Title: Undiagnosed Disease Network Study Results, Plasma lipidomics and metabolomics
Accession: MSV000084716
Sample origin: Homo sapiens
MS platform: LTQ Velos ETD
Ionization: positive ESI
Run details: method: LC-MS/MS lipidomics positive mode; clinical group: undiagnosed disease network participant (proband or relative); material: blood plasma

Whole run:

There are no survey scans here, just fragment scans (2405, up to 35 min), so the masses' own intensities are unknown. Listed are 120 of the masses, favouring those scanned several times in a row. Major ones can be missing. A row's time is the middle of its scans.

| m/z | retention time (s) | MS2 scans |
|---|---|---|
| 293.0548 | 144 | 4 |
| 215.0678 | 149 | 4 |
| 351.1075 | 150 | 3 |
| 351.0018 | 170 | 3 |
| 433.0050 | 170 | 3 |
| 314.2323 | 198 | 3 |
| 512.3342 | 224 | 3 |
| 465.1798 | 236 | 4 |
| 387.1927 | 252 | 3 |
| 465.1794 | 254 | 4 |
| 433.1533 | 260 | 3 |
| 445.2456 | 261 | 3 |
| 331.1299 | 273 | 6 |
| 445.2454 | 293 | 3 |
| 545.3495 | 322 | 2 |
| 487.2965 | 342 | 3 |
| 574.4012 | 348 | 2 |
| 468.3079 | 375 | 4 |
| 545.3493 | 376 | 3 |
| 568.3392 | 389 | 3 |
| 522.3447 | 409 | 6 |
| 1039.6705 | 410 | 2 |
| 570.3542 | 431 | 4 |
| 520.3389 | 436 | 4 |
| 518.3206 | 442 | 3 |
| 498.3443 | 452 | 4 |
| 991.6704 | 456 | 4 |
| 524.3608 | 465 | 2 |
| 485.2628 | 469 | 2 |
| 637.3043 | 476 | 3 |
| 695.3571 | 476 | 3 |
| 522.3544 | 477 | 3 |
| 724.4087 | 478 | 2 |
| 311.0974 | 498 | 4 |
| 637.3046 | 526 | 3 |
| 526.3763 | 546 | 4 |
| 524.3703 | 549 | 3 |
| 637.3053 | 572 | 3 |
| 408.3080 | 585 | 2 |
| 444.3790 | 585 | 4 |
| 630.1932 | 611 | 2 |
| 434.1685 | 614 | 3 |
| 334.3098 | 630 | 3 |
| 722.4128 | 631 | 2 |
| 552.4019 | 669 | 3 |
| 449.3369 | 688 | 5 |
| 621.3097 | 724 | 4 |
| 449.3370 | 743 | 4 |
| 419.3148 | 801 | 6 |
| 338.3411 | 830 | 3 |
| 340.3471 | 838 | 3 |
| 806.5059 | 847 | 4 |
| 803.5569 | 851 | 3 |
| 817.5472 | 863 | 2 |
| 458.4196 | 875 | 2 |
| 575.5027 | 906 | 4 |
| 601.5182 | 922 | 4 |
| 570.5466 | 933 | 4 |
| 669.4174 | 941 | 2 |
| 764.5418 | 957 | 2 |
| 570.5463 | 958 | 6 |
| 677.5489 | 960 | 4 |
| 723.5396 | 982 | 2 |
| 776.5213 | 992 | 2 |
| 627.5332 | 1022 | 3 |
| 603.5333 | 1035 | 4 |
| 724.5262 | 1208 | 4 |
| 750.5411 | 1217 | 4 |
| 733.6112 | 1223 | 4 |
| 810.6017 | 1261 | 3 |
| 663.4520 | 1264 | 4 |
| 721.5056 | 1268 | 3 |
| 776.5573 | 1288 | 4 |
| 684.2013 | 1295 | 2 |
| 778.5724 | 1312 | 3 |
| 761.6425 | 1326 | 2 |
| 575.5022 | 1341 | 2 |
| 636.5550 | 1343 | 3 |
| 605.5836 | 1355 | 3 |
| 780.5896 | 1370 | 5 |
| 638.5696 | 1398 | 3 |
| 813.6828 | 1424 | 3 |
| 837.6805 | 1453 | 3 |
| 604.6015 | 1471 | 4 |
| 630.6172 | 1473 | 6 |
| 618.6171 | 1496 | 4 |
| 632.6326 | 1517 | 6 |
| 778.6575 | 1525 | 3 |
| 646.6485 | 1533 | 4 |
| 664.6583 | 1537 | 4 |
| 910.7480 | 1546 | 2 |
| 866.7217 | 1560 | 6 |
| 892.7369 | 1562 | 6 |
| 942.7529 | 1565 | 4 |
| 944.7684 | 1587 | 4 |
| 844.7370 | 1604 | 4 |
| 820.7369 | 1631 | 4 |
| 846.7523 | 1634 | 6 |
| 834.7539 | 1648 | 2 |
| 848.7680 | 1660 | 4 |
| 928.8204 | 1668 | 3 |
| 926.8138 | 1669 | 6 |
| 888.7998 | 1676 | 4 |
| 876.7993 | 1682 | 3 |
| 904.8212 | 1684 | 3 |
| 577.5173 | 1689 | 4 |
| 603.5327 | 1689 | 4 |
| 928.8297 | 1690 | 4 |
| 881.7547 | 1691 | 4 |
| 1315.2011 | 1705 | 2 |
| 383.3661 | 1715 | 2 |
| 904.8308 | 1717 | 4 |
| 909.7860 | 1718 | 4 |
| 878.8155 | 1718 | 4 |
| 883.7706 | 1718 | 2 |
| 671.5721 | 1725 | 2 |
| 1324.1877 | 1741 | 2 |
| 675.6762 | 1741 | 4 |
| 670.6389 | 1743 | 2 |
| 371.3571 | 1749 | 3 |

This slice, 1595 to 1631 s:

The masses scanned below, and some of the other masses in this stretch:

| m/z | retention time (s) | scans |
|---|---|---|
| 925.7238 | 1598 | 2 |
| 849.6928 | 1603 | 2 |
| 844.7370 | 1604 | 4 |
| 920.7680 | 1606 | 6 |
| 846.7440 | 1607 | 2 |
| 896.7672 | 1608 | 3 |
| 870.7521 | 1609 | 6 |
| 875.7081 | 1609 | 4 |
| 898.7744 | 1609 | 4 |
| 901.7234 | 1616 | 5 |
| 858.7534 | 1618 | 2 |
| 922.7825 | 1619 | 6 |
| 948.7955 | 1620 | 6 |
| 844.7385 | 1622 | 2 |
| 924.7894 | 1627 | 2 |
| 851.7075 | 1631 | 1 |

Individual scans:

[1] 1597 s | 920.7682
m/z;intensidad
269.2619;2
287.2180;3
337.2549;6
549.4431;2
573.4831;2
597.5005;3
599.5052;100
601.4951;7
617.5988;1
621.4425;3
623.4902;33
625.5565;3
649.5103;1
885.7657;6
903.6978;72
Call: Tentative composition C59H102NO6+.
Assigned peaks:
- m/z 599.5052 C39H67O4+
- m/z 623.4902 C40H65NO4+•

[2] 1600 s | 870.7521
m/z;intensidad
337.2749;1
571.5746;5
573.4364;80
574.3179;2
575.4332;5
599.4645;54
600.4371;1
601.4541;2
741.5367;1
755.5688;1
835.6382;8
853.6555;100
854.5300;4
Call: The ion is C55H100NO6+. This scan alone may not settle the call.

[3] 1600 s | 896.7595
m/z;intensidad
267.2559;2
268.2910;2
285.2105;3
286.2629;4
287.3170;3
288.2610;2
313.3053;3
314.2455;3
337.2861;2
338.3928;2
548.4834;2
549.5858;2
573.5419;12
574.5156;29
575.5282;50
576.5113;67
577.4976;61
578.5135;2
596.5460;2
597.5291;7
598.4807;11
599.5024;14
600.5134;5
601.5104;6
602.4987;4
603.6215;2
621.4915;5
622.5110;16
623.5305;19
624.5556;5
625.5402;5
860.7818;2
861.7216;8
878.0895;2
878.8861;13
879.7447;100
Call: Tentative composition C57H100NO6+. The selected precursor is its M+2 isotope peak.

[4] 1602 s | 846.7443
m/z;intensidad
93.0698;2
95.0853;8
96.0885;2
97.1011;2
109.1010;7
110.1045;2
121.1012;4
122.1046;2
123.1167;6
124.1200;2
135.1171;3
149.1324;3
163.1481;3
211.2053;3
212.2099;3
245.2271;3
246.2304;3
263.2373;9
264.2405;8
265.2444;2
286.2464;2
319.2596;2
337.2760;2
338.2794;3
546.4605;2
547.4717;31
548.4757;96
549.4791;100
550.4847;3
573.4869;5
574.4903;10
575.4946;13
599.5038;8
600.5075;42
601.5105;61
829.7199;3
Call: The ion is C53H98NO6+. The selected precursor is its M+2 isotope peak.

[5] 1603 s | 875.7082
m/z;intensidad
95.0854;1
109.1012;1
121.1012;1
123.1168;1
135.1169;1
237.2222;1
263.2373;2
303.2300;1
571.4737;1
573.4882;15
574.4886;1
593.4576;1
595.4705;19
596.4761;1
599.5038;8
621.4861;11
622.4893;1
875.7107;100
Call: Tentative composition C55H96NaO6+.
Assigned peaks:
- m/z 95.0854 C7H11+
- m/z 237.2222 C16H29O+
- m/z 263.2373 C18H31O+
- m/z 303.2300 C18H32NaO2+
- m/z 573.4882 C37H65O4+
- m/z 593.4576 C39H61O4+
- m/z 599.5038 C39H67O4+
- m/z 875.7107 C55H96NaO6+ precursor

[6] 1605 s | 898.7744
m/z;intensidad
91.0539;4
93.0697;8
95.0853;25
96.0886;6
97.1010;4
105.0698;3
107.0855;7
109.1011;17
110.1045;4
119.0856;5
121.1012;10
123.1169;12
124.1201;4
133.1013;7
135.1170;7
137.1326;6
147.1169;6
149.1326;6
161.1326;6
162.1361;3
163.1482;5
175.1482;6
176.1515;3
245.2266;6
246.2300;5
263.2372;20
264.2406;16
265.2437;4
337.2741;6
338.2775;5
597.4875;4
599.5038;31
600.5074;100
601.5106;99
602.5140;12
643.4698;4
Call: Tentative composition C57H102NO6+. The selected precursor is its M+2 isotope peak.

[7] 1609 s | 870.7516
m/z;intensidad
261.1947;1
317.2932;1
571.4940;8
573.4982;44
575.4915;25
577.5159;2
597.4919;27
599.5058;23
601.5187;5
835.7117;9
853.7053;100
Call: The ion is C55H100NO6+.

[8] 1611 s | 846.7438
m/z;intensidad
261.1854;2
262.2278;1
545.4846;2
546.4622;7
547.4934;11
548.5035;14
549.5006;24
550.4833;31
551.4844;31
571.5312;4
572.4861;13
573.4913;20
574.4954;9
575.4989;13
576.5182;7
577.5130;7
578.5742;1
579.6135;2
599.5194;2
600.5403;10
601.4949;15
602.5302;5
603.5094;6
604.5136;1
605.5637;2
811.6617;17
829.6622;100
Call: Tentative composition C53H98NO6+. The selected precursor is its M+2 isotope peak.

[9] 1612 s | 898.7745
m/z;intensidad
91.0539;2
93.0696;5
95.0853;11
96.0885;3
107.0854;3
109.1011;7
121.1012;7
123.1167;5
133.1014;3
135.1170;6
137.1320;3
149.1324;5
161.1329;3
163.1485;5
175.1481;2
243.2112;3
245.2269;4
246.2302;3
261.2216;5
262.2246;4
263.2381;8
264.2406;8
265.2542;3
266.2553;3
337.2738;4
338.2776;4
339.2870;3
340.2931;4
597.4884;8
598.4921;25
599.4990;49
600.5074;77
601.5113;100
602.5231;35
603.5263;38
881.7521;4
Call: The ion is C57H102NO6+. The selected precursor is its M+2 isotope peak.

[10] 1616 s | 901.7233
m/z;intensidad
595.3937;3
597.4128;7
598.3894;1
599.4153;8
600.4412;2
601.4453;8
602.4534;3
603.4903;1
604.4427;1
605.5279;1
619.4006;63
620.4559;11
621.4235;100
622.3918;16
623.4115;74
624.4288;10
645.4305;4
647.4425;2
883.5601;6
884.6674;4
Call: The ion is C57H98NaO6+. This scan alone may not settle the call.

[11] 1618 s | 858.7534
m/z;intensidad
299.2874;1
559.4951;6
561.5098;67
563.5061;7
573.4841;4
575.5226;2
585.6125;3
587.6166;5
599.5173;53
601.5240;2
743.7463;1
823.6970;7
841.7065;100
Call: Tentative composition C54H100NO6+. This scan alone may not settle the call.

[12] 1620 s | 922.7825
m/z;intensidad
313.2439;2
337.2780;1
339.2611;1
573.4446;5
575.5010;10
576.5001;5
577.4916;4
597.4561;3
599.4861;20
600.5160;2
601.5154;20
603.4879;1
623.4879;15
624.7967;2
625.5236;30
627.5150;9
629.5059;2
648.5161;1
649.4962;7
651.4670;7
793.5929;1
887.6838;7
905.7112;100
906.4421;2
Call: The ion is C59H104NO6+. Much of the strong signal is not assigned to this ion.

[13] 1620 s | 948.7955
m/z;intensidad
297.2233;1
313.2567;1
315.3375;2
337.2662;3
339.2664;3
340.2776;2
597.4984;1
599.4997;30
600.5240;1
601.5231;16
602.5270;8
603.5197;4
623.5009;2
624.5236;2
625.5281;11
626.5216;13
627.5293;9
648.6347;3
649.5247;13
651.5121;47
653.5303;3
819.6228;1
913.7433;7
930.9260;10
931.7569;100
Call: Tentative composition C61H106NO6+. This scan alone may not settle the call.

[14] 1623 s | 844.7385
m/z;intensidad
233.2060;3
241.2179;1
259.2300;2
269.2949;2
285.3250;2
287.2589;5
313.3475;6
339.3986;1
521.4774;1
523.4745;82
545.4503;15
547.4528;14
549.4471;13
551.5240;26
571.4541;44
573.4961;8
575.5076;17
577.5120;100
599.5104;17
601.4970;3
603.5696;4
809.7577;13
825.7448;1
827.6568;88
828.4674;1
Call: The ion is C53H98NO6+. This scan alone may not settle the call.

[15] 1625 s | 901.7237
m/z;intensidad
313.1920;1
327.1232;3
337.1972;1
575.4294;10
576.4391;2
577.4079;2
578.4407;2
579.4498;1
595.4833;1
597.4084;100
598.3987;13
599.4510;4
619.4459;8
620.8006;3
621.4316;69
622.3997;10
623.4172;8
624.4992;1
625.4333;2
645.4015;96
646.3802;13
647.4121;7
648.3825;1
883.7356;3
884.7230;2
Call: The ion is C57H98NaO6+. This scan alone may not settle the call.

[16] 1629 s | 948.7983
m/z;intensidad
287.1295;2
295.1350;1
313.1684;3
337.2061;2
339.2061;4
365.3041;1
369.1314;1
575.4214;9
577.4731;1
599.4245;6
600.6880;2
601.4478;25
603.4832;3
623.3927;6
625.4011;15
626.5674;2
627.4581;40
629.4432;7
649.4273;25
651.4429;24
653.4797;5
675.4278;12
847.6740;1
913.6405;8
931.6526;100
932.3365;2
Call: Tentative composition C61H106NO6+. Much of the strong signal is not assigned to this ion.

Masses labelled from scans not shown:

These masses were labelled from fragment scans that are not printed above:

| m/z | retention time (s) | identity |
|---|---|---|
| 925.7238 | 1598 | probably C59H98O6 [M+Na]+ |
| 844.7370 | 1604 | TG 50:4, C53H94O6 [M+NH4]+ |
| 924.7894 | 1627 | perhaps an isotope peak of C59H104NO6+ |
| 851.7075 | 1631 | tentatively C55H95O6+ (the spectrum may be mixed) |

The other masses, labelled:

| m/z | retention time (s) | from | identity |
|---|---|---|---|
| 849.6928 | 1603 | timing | probably [M+Na]+ of the molecule that gives 844.7370 (TG 50:4) |
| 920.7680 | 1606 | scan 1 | tentatively C59H102NO6+ |
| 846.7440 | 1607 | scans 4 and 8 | perhaps an isotope peak of C53H98NO6+ |
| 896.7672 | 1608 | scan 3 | perhaps an isotope peak of C57H100NO6+ |
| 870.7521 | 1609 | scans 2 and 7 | probably C55H100NO6+ |
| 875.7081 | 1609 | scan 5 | tentatively C55H96NaO6+ |
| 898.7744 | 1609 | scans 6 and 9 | perhaps an isotope peak of C57H102NO6+ |
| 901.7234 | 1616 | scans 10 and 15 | probably C57H98NaO6+ |
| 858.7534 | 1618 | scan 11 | tentatively C54H100NO6+ |
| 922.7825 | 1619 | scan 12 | probably C59H104NO6+ (the spectrum may be mixed) |
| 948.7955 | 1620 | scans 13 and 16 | tentatively C61H106NO6+ |
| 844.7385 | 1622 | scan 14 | probably C53H98NO6+ |

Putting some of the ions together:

- At 1604 s, 2 masses probably come from one molecule, TG 50:4 (C53H94O6): 844.7370 [M+NH4]+ and 849.6928 [M+Na]+.